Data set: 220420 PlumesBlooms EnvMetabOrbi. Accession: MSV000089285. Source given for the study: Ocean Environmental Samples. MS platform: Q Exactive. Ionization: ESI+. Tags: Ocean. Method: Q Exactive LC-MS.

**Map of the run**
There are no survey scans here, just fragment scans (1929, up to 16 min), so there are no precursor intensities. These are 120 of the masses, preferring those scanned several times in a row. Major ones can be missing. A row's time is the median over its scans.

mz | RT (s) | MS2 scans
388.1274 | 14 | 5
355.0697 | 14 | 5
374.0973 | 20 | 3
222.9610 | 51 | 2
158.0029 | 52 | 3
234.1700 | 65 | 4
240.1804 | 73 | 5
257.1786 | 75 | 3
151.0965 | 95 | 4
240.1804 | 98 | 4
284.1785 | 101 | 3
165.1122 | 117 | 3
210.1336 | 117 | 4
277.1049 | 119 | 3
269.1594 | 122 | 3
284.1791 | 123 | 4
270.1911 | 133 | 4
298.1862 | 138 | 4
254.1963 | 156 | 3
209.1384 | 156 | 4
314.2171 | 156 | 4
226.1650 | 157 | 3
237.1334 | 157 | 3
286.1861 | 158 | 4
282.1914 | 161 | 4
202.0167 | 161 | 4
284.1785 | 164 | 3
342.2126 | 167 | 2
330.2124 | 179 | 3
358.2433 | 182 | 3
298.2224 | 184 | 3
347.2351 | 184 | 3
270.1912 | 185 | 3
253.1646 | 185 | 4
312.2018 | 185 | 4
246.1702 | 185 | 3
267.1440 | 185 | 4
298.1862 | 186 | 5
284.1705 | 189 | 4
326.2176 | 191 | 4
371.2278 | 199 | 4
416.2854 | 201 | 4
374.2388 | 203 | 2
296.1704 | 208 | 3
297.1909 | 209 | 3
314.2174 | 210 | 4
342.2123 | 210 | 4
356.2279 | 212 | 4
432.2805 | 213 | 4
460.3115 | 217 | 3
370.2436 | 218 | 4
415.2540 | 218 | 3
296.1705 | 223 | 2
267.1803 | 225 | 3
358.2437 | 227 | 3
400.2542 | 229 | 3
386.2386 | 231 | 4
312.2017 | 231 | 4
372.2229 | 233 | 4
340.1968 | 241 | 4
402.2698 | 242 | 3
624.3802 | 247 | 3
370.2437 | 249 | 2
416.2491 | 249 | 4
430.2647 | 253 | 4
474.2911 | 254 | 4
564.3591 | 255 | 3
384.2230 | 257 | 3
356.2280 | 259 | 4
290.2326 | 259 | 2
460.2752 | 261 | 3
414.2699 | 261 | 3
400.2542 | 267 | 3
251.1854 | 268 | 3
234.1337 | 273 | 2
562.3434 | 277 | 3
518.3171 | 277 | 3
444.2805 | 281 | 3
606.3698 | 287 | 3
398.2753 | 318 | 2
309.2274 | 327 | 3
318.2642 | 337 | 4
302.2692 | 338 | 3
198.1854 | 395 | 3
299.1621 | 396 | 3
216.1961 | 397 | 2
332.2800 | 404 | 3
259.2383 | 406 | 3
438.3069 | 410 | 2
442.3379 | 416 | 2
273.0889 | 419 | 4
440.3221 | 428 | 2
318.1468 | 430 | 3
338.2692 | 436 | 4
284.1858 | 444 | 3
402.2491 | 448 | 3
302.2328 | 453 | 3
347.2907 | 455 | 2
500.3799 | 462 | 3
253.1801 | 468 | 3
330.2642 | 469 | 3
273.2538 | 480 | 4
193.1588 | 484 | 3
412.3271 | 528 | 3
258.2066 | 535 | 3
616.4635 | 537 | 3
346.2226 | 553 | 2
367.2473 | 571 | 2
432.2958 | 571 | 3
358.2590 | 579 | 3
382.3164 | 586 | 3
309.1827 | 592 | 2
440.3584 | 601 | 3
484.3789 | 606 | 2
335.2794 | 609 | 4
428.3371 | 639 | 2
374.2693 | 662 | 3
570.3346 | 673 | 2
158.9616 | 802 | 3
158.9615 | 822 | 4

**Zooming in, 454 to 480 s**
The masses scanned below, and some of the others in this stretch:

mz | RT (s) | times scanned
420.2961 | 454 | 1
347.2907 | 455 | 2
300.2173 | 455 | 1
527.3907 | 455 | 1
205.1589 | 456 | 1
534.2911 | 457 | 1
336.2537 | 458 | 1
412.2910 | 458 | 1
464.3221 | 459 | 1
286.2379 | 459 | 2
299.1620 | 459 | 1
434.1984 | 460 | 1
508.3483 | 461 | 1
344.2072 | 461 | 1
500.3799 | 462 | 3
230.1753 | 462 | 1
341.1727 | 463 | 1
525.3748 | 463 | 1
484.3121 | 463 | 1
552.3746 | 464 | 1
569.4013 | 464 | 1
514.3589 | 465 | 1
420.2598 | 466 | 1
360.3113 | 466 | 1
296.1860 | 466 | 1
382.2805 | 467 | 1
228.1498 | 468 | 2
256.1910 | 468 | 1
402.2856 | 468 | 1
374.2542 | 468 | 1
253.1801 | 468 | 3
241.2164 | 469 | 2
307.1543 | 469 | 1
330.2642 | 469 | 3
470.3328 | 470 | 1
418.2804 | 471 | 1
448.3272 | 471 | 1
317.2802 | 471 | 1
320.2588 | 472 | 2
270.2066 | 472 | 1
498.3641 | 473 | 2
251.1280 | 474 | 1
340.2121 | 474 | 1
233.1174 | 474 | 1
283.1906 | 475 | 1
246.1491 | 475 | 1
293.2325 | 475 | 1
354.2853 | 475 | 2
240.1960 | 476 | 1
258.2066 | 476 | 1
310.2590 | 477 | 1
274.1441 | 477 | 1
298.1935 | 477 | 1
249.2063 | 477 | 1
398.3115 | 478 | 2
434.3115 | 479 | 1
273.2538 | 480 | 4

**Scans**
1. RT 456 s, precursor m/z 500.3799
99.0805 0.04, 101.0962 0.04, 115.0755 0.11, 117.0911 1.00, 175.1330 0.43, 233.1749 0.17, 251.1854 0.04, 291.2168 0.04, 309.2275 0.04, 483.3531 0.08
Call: Likely PPG (8), CC(O)COC(C)COC(C)COC(C)COC(C)COC(C)COC(C)COC(C)CO (C24H50O9, [M+NH4]+). Confidence 0.77. Likely class: Organooxygen compounds.
Peak assignments:
115.0755 C6H11O2+
117.0911 C6H13O2+
175.1330 C9H19O3+
233.1749 C12H25O4+
483.3531 C24H51O9+ (loss of NH3)
Chance of each structure for C24H50O9 [M+NH4]+:
PPG (8), CC(O)COC(C)COC(C)COC(C)COC(C)COC(C)COC(C)COC(C)CO (0.77)
OCCCOCCCOCCCOCCCOCCCOCCCOCCCOCCCO (0.05)
CC(O)COC(C)COC(C)COC(C)COCC(C)OCC(C)OCC(C)OCC(C)O (0.04)
something else (0.14)

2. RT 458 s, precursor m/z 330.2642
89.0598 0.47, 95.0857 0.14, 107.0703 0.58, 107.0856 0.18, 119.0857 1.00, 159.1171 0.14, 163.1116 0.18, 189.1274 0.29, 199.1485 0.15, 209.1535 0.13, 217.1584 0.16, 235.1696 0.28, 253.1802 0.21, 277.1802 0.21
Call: Tentative composition C18H36NO4+. Confidence 0.80.
Peak assignments:
95.0857 C7H11+
107.0703 C4H11O3+
107.0856 C8H11+
119.0857 C9H11+
159.1171 C12H15+
163.1116 C11H15O+
199.1485 C15H19+
217.1584 C15H21O+
235.1696 C15H23O2+
253.1802 C15H25O3+

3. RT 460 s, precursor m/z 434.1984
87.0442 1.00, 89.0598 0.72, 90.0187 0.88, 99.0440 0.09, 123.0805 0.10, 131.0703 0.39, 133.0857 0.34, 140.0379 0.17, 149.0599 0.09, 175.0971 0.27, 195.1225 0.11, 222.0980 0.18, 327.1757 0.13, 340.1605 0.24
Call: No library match. No confident formula. By mass alone: 131.0703 C6H11O3+, 123.0805 C8H11O+, 99.0440 C5H7O2+, 89.0598 C4H9O2+, 87.0442 C4H7O2+.

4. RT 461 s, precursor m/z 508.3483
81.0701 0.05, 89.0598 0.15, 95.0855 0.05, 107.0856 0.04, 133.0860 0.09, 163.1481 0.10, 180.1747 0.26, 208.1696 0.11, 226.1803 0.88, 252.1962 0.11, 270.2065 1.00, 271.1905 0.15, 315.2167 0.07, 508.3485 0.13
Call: The ion is best explained as C25H50NO9+.
Peak assignments:
81.0701 C6H9+
89.0598 C4H9O2+
95.0855 C7H11+
107.0856 C8H11+
163.1481 C12H19+
180.1747 C12H22N+
208.1696 C13H22NO+
226.1803 C13H24NO2+
252.1962 C15H26NO2+
270.2065 C15H28NO3+
271.1905 C15H27O4+
315.2167 C17H31O5+
508.3485 precursor

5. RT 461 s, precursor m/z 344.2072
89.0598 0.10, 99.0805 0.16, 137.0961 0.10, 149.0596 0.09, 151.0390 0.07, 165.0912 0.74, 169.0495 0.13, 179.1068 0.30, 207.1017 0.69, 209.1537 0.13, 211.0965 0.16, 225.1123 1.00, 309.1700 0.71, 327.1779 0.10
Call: C17H30NO6+; most likely C17H26O6 as [M+NH4]+. No structure assigned. Confidence 0.98.
Peak assignments:
89.0598 C4H9O2+
99.0805 C6H11O+
137.0961 C9H13O+
149.0596 C9H9O2+
151.0390 C8H7O3+
165.0912 C10H13O2+
169.0495 C8H9O4+
179.1068 C11H15O2+
209.1537 C13H21O2+
211.0965 C11H15O4+
225.1123 C12H17O4+
309.1700 C17H25O5+ (loss of H2O + NH3)

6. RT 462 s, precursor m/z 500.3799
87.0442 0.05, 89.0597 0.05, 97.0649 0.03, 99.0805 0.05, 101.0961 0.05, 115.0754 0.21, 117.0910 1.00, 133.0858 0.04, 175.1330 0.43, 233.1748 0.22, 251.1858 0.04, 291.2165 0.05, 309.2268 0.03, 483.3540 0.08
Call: Likely PPG (8), CC(O)COC(C)COC(C)COC(C)COC(C)COC(C)COC(C)COC(C)CO (C24H50O9, [M+NH4]+). Confidence 0.77. Likely class: Organooxygen compounds.
Peak assignments:
87.0442 C4H7O2+
89.0597 C4H9O2+ (piece *COC(C)CO)
99.0805 C6H11O+
101.0961 C6H13O+
115.0754 C6H11O2+
117.0910 C6H13O2+
175.1330 C9H19O3+
233.1748 C12H25O4+
483.3540 C24H51O9+ (loss of NH3)
Chance of each structure for C24H50O9 [M+NH4]+:
PPG (8), CC(O)COC(C)COC(C)COC(C)COC(C)COC(C)COC(C)COC(C)CO (0.77)
OCCCOCCCOCCCOCCCOCCCOCCCOCCCOCCCO (0.05)
CC(O)COC(C)COC(C)COC(C)COCC(C)OCC(C)OCC(C)OCC(C)O (0.04)
something else (0.14)

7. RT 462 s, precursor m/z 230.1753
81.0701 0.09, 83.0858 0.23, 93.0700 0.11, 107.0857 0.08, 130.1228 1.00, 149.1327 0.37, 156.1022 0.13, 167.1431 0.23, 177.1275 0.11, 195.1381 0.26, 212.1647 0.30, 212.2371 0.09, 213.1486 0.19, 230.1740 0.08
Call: Composition C12H24NO3+; not identified further. Confidence 1.00.
Peak assignments:
81.0701 C6H9+
83.0858 C6H11+
93.0700 C7H9+
107.0857 C8H11+
130.1228 C7H16NO+
149.1327 C11H17+
156.1022 C8H14NO2+ (loss of C4H10O)
167.1431 C11H19O+ (loss of CH5NO2)
177.1275 C12H17O+ (loss of 2 H2O + NH3)
195.1381 C12H19O2+ (loss of H2O + NH3)
212.1647 C12H22NO2+ (loss of H2O)
213.1486 C12H21O3+ (loss of NH3)
230.1740 precursor

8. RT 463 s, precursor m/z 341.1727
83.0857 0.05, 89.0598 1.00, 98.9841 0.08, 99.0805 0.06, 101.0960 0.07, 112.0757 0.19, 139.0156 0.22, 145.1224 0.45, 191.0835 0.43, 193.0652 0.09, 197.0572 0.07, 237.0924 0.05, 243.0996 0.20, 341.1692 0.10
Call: Tentative composition C14H30O7P+. Confidence 0.75.
Peak assignments:
83.0857 C6H11+
89.0598 C4H9O2+
98.9841 H4O4P+
99.0805 C6H11O+
101.0960 C6H13O+
139.0156 C3H8O4P+
145.1224 C8H17O2+
191.0835 C8H16O3P+
197.0572 C6H14O5P+
243.0996 C8H20O6P+ (loss of C6H10O)
341.1692 precursor

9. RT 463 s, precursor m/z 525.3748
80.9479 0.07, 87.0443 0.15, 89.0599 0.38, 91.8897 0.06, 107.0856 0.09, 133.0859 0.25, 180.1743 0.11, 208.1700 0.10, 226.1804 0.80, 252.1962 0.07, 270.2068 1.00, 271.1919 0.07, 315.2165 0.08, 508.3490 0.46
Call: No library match. Tentative formulas, best first: C25H53N2O9+ 0.70. If right, neutral C25H49NO9, [M+NH4]+. If C25H53N2O9+: assigned product ions: 508.3490 C25H50NO9+, 270.2068 C15H28NO3+, 252.1962 C15H26NO2+, 226.1804 C13H24NO2+, 208.1700 C13H22NO+, 180.1743 C12H22N+, 107.0856 C8H11+, 89.0599 C4H9O2+, 87.0443 C4H7O2+. Mass differences fit NH3 to 508.3490.

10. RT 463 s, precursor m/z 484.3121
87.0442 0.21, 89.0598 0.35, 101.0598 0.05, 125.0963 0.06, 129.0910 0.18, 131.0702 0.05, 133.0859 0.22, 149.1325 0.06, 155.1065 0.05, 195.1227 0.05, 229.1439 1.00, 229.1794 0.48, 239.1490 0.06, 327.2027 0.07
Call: Tentative composition C22H46NO10+. Confidence 0.54.
Peak assignments:
87.0442 C4H7O2+
89.0598 C4H9O2+
101.0598 C5H9O2+
125.0963 C8H13O+
129.0910 C7H13O2+
131.0702 C6H11O3+
149.1325 C11H17+
155.1065 C9H15O2+
195.1227 C8H19O5+
229.1439 C12H21O4+
229.1794 C13H25O3+
239.1490 C10H23O6+

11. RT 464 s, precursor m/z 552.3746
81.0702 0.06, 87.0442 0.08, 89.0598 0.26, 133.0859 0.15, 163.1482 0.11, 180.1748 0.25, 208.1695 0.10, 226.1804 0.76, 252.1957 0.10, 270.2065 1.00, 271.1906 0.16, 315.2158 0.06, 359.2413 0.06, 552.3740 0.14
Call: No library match. Tentative formulas, best first: C27H54NO10+ 0.86. If right, neutral C27H50O10, [M+NH4]+. If C27H54NO10+: assigned product ions: 271.1906 C15H27O4+, 270.2065 C15H28NO3+, 252.1957 C15H26NO2+, 226.1804 C13H24NO2+, 208.1695 C13H22NO+, 180.1748 C12H22N+, 163.1482 C12H19+, 89.0598 C4H9O2+, 87.0442 C4H7O2+, 81.0702 C6H9+.

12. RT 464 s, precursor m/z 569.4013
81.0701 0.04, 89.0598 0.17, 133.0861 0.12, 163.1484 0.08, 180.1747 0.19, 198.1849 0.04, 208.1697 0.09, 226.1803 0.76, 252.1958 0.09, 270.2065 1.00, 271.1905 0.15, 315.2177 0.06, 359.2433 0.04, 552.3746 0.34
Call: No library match. Tentative formulas, best first: C27H57N2O10+ 0.41. Mass differences fit NH3 to 552.3746. By mass alone: 163.1484 C12H19+, 89.0598 C4H9O2+.

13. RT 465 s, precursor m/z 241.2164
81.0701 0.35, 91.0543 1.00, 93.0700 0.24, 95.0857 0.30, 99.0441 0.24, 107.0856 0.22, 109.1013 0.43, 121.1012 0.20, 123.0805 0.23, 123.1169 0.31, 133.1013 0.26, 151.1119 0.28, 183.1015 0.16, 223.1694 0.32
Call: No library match. Tentative formulas, best first: C15H29O2+ 0.86. If C15H29O2+: assigned product ions: 123.1169 C9H15+, 123.0805 C8H11O+, 121.1012 C9H13+, 109.1013 C8H13+, 107.0856 C8H11+, 99.0441 C5H7O2+, 95.0857 C7H11+, 93.0700 C7H9+, 91.0543 C7H7+, 81.0701 C6H9+.

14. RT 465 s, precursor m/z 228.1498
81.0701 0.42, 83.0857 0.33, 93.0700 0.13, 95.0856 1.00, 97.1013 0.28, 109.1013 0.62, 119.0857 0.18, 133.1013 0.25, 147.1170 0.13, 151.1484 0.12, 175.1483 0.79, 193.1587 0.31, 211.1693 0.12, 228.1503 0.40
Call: Tentative composition C14H18N3+. Confidence 0.76.
Peak assignments:
81.0701 C6H9+
83.0857 C6H11+
93.0700 C7H9+
95.0856 C7H11+
97.1013 C7H13+
109.1013 C8H13+
119.0857 C9H11+
147.1170 C11H15+ (loss of C3H3N3)
228.1503 precursor

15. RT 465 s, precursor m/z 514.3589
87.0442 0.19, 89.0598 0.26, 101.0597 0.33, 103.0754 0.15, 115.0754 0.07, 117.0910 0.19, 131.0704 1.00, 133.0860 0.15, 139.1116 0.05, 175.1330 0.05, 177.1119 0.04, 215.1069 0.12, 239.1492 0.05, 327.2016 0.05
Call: C24H52NO10+; most likely C24H48O10 as [M+NH4]+. No structure assigned. Confidence 0.96.
Peak assignments:
87.0442 C4H7O2+
89.0598 C4H9O2+
101.0597 C5H9O2+
103.0754 C5H11O2+
115.0754 C6H11O2+
117.0910 C6H13O2+
131.0704 C6H11O3+
139.1116 C9H15O+
175.1330 C9H19O3+
177.1119 C8H17O4+
215.1069 C14H15O2+
239.1492 C10H23O6+
327.2016 C14H31O8+

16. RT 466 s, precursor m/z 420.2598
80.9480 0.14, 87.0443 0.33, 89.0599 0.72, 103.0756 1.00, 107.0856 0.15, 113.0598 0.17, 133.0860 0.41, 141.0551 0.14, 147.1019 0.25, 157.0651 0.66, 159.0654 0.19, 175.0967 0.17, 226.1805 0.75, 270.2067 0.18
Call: Tentative composition C20H38NO8+. Confidence 0.81.
Peak assignments:
87.0443 C4H7O2+
89.0599 C4H9O2+
103.0756 C5H11O2+
107.0856 C8H11+
113.0598 C6H9O2+
141.0551 C7H9O3+
147.1019 C7H15O3+
157.0651 C11H9O+
159.0654 C7H11O4+
175.0967 C8H15O4+
226.1805 C13H24NO2+
270.2067 C15H28NO3+

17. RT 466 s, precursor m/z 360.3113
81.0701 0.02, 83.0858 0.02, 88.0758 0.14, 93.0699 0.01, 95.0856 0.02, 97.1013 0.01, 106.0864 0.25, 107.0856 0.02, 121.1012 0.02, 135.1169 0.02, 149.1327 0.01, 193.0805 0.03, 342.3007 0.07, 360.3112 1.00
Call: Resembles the [M+H]+ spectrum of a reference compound (O=C(CCCCCCCCCO)N(CCO)CCO, m/z 276.2169); the precursor differs by +C6H12. That gives C20H41NO4 ([M+H]+). The formula is firmer than the structure.
Peak assignments:
81.0701 C6H9+
83.0858 C6H11+
88.0758 C4H10NO+
93.0699 C7H9+
95.0856 C7H11+
97.1013 C7H13+
106.0864 C4H12NO2+
107.0856 C8H11+
135.1169 C10H15+
342.3007 C20H40NO3+ (loss of H2O)
360.3112 precursor

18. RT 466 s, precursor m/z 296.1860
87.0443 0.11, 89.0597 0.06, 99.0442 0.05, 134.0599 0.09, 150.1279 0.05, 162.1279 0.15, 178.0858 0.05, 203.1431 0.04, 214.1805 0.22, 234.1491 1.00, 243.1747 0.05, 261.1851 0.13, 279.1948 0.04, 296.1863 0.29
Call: Tentative composition C16H26NO4+. Confidence 0.81.
Peak assignments:
87.0443 C4H7O2+
99.0442 C5H7O2+
134.0599 C8H8NO+
150.1279 C10H16N+
162.1279 C11H16N+
178.0858 C10H12NO2+
203.1431 C14H19O+ (loss of C2H7NO3)
214.1805 C12H24NO2+ (loss of C4H2O2)
234.1491 C14H20NO2+ (loss of C2H6O2)
296.1863 precursor

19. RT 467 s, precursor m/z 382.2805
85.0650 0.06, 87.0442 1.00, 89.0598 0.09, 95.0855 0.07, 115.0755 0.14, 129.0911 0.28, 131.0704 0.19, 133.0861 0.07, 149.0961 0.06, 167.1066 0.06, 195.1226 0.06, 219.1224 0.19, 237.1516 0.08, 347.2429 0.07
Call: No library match. Tentative formulas, best first: C18H40NO7+ 0.59. If right, neutral C18H36O7, [M+NH4]+. If C18H40NO7+: fragment formulas: 347.2429 C18H35O6+, 195.1226 C8H19O5+, 167.1066 C10H15O2+, 149.0961 C10H13O+, 131.0704 C6H11O3+, 129.0911 C7H13O2+, 115.0755 C6H11O2+, 95.0855 C7H11+, 89.0598 C4H9O2+, 87.0442 C4H7O2+, 85.0650 C5H9O+.

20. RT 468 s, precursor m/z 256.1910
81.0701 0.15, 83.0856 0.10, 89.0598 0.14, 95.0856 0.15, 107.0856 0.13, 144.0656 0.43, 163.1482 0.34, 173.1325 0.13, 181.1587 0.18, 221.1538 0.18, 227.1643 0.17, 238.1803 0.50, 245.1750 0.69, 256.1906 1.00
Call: Composition C14H26NO3+; not identified further. Confidence 1.00.
Peak assignments:
81.0701 C6H9+
83.0856 C6H11+
95.0856 C7H11+
107.0856 C8H11+
144.0656 C6H10NO3+
163.1482 C12H19+ (loss of C2H7NO3)
173.1325 C13H17+
181.1587 C12H21O+ (loss of C2H5NO2)
221.1538 C14H21O2+ (loss of H2O + NH3)
227.1643 C13H23O3+ (loss of CH3N)
238.1803 C14H24NO2+ (loss of H2O)
256.1906 precursor

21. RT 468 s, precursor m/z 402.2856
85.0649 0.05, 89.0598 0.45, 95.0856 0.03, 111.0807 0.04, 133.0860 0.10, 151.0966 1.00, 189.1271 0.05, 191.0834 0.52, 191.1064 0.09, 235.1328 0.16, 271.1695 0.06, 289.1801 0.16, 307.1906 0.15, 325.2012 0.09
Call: Tentative composition C21H40NO6+. Another ion of the same compound would help confirm this. Confidence 0.50.
Peak assignments:
85.0649 C5H9O+
151.0966 C6H15O4+
189.1271 C13H17O+
191.1064 C12H15O2+
271.1695 C18H23O2+
289.1801 C18H25O3+
307.1906 C18H27O4+
325.2012 C18H29O5+

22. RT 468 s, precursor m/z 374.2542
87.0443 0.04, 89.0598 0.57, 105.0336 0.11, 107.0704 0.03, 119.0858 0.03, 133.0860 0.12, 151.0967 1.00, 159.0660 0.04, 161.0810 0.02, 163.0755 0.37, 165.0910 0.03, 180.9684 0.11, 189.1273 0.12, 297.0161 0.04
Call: Tentative composition C19H36NO6+. Confidence 0.56.
Peak assignments:
89.0598 C4H9O2+
105.0336 C7H5O+
151.0967 C6H15O4+
159.0660 C7H11O4+
163.0755 C10H11O2+
189.1273 C13H17O+

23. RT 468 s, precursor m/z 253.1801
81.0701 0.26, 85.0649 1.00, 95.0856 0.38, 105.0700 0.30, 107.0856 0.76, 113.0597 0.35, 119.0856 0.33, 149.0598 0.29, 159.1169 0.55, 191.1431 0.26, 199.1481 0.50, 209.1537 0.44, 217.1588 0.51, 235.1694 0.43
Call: Composition C15H25O3+; not identified further. Confidence 1.00.
Peak assignments:
81.0701 C6H9+
85.0649 C5H9O+
95.0856 C7H11+
105.0700 C8H9+
107.0856 C8H11+
113.0597 C6H9O2+
119.0856 C9H11+
159.1169 C12H15+
191.1431 C13H19O+ (loss of C2H6O2)
199.1481 C15H19+ (loss of 3 H2O)
209.1537 C13H21O2+ (loss of C2H4O)
217.1588 C15H21O+ (loss of 2 H2O)
235.1694 C15H23O2+ (loss of H2O)

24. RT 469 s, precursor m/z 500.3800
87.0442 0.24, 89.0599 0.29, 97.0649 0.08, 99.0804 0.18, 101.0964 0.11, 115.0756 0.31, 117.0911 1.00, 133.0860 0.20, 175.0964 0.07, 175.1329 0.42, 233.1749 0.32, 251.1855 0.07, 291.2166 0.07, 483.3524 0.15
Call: Likely PPG (8), CC(O)COC(C)COC(C)COC(C)COC(C)COC(C)COC(C)COC(C)CO or a close isomer (C24H50O9, [M+NH4]+). Confidence 0.77.
Peak assignments:
87.0442 C4H7O2+
89.0599 C4H9O2+
97.0649 C6H9O+
99.0804 C6H11O+
101.0964 C6H13O+
115.0756 C6H11O2+
117.0911 C6H13O2+
175.0964 C8H15O4+
175.1329 C9H19O3+
233.1749 C12H25O4+
251.1855 C12H27O5+
483.3524 C24H51O9+ (loss of NH3)
Chance of each structure for C24H50O9 [M+NH4]+:
PPG (8), CC(O)COC(C)COC(C)COC(C)COC(C)COC(C)COC(C)COC(C)CO (0.45)
CC(O)COC(C)COC(C)COC(C)COCC(C)OCC(C)OCC(C)OCC(C)O (0.11)
OCCCOCCCOCCCOCCCOCCCOCCCOCCCOCCCO (0.07)
something else (0.37)

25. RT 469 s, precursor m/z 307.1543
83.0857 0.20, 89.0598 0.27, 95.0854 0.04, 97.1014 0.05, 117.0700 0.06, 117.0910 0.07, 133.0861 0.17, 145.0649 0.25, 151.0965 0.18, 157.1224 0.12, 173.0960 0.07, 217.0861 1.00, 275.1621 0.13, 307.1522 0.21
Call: C17H23O5+; most likely C17H22O5 as [M+H]+. No structure assigned. Confidence 0.75.
Peak assignments:
83.0857 C6H11+
95.0854 C7H11+
97.1014 C7H13+
117.0700 C9H9+
117.0910 C6H13O2+
145.0649 C10H9O+
151.0965 C6H15O4+
157.1224 C9H17O2+
173.0960 C12H13O+
217.0861 C13H13O3+ (loss of C4H10O2)
307.1522 precursor

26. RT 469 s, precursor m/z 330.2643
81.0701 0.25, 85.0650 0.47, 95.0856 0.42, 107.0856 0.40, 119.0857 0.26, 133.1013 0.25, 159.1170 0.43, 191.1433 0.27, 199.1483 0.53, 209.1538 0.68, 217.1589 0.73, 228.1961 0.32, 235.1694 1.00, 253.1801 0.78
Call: Composition C18H36NO4+; not identified further. Confidence 0.91.
Peak assignments:
81.0701 C6H9+
85.0650 C5H9O+
95.0856 C7H11+
107.0856 C8H11+
119.0857 C9H11+
159.1170 C12H15+
199.1483 C15H19+
217.1589 C15H21O+
228.1961 C13H26NO2+
235.1694 C15H23O2+
253.1801 C15H25O3+

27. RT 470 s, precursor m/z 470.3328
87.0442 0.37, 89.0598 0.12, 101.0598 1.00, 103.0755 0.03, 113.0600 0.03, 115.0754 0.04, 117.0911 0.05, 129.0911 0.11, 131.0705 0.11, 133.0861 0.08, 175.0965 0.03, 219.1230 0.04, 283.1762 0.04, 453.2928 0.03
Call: C22H48NO9+; most likely C22H44O9 as [M+NH4]+. No structure assigned. Confidence 0.89.
Peak assignments:
87.0442 C4H7O2+
89.0598 C4H9O2+
101.0598 C5H9O2+
117.0911 C6H13O2+
129.0911 C7H13O2+
131.0705 C6H11O3+

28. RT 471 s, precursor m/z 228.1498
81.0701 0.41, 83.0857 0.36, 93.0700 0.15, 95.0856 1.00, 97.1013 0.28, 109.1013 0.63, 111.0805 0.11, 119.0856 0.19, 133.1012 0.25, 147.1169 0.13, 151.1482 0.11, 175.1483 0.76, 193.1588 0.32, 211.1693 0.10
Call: Tentative composition C14H18N3+. Confidence 0.76.
Peak assignments:
81.0701 C6H9+
83.0857 C6H11+
93.0700 C7H9+
95.0856 C7H11+
97.1013 C7H13+
109.1013 C8H13+
119.0856 C9H11+
147.1169 C11H15+ (loss of C3H3N3)

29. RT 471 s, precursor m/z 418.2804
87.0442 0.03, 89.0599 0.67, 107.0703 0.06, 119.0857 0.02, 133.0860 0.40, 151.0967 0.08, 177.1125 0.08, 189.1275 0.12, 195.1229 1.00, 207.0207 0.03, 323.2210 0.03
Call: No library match. Tentative formulas, best first: C21H40NO7+ 0.82. If C21H40NO7+: assigned ions: 195.1229 C8H19O5+, 189.1275 C13H17O+, 177.1125 C8H17O4+, 151.0967 C6H15O4+, 107.0703 C4H11O3+, 89.0599 C4H9O2+.

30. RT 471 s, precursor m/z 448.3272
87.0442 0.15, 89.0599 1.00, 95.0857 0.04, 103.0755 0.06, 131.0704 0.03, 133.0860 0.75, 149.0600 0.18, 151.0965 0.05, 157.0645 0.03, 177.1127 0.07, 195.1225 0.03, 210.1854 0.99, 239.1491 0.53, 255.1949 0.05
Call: Tentative composition C23H46NO7+. Confidence 0.77.
Peak assignments:
87.0442 C4H7O2+
89.0599 C4H9O2+
95.0857 C7H11+
103.0755 C5H11O2+
149.0600 C9H9O2+
151.0965 C6H15O4+
177.1127 C8H17O4+
210.1854 C13H24NO+
239.1491 C10H23O6+
255.1949 C15H27O3+

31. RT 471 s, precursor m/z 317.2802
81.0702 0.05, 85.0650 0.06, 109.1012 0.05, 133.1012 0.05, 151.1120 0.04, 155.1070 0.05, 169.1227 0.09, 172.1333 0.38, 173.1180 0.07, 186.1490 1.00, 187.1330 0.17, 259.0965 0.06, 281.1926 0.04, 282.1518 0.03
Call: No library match. Tentative formulas, best first: C17H37N2O3+ 0.57. If right, neutral C17H36N2O3, [M+H]+. If C17H37N2O3+: assigned ions: 187.1330 C10H19O3+, 186.1490 C10H20NO2+, 173.1180 C9H17O3+, 172.1333 C9H18NO2+, 169.1227 C10H17O2+, 155.1070 C9H15O2+, 109.1012 C8H13+, 85.0650 C5H9O+, 81.0702 C6H9+.

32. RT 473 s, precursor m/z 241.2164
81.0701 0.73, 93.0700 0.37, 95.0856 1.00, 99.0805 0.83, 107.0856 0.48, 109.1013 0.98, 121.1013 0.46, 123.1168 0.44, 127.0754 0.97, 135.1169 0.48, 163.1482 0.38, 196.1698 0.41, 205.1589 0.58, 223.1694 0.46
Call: C15H29O2+; most likely C15H28O2 as [M+H]+. No structure assigned. Confidence 1.00.
Peak assignments:
81.0701 C6H9+
93.0700 C7H9+
95.0856 C7H11+
99.0805 C6H11O+
107.0856 C8H11+
109.1013 C8H13+
121.1013 C9H13+
123.1168 C9H15+
127.0754 C7H11O2+
163.1482 C12H19+
Chance of each structure for C15H28O2 [M+H]+:
CC(C)(O)C1CCC2(C)CCCC(C)(O)C2C1 (0.12)
something else (0.88)

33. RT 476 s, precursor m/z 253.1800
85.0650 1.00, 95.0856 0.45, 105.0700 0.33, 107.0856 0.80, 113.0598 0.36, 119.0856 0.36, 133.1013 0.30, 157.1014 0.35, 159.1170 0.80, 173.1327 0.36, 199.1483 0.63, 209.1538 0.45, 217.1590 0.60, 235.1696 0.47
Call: Composition C15H25O3+; not identified further. Confidence 1.00.
Peak assignments:
85.0650 C5H9O+
95.0856 C7H11+
105.0700 C8H9+
107.0856 C8H11+
113.0598 C6H9O2+
119.0856 C9H11+
157.1014 C12H13+
159.1170 C12H15+
173.1327 C13H17+
199.1483 C15H19+ (loss of 3 H2O)
209.1538 C13H21O2+ (loss of C2H4O)
217.1590 C15H21O+ (loss of 2 H2O)
235.1696 C15H23O2+ (loss of H2O)

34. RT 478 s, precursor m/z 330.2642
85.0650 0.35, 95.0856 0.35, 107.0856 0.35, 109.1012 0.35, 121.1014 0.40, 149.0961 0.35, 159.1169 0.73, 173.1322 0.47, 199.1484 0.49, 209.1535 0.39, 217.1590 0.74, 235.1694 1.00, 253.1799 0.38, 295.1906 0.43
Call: C18H36NO4+; most likely C18H32O4 as [M+NH4]+. No structure assigned. Confidence 0.85.
Peak assignments:
85.0650 C5H9O+
95.0856 C7H11+
107.0856 C8H11+
109.1012 C8H13+
121.1014 C9H13+
149.0961 C10H13O+
159.1169 C12H15+
173.1322 C13H17+
199.1484 C15H19+
217.1590 C15H21O+
235.1694 C15H23O2+
253.1799 C15H25O3+

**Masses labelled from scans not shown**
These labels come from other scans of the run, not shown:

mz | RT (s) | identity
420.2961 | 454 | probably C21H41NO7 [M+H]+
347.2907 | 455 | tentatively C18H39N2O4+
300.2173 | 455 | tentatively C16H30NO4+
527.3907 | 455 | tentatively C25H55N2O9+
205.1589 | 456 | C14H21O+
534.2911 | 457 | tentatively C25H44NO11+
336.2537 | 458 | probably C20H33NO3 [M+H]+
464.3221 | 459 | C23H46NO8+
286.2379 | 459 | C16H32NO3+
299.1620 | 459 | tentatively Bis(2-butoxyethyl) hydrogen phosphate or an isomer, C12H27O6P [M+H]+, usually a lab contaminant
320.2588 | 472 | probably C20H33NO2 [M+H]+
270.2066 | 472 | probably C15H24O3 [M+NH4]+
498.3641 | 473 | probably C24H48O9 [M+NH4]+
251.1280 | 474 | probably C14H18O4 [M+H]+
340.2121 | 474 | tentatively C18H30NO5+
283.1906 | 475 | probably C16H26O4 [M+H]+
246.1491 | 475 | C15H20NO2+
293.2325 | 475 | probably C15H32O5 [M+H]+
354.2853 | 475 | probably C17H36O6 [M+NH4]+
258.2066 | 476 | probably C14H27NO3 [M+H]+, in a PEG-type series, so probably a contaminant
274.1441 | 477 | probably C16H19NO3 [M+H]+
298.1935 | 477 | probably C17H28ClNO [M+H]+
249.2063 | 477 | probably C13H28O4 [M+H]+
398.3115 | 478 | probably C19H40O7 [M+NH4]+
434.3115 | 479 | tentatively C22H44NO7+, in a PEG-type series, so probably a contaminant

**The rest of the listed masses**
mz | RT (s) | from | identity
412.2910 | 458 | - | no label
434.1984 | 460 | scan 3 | no label
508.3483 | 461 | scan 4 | C25H50NO9+
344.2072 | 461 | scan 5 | probably C17H26O6 [M+NH4]+
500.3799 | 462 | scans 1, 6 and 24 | likely PPG (8), C24H50O9 [M+NH4]+, usually a lab contaminant
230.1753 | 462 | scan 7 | C12H24NO3+
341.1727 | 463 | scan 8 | tentatively C14H30O7P+
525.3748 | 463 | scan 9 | no label
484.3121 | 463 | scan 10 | tentatively C22H46NO10+
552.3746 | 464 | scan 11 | no label
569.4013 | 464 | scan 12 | no label
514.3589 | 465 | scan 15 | probably C24H48O10 [M+NH4]+
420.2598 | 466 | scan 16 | tentatively C20H38NO8+
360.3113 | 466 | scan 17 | probably C20H41NO4 [M+H]+
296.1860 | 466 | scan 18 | tentatively C16H26NO4+
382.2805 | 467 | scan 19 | no label
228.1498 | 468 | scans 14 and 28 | tentatively C14H18N3+
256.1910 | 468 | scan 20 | C14H26NO3+
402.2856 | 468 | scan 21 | tentatively C21H40NO6+
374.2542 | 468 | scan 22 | tentatively C19H36NO6+
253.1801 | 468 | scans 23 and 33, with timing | probably [M+H]+ of the molecule that gives 270.2066 (C15H24O3)
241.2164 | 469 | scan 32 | probably C15H28O2 [M+H]+
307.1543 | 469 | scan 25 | probably C17H22O5 [M+H]+
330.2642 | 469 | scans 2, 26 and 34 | probably C18H32O4 [M+NH4]+
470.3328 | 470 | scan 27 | probably C22H44O9 [M+NH4]+
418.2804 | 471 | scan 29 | no label
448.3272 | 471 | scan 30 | tentatively C23H46NO7+
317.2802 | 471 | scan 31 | no label
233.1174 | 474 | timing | probably [M+H-H2O]+ of the molecule that gives 251.1280 (C14H18O4)
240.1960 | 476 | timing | probably [M+H-H2O]+ of the molecule that gives 258.2066 (C14H27NO3), in a PEG-type series, so probably a contaminant
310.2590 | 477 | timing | probably [M+NH4]+ of the molecule that gives 293.2325 (C15H32O5)
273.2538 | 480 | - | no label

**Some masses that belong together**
- At 472 s, 2 masses probably come from one molecule, C15H24O3: 270.2066 [M+NH4]+ and 253.1801 [M+H]+.
- At 474 s, 2 masses probably come from one molecule, C14H18O4: 251.1280 [M+H]+ and 233.1174 [M+H-H2O]+.
- At 475 s, 2 masses probably come from one molecule, C15H32O5: 293.2325 [M+H]+ and 310.2590 [M+NH4]+.
- At 476 s, 2 masses probably come from one molecule, C14H27NO3, in a PEG-type series, so probably a contaminant: 258.2066 [M+H]+ and 240.1960 [M+H-H2O]+.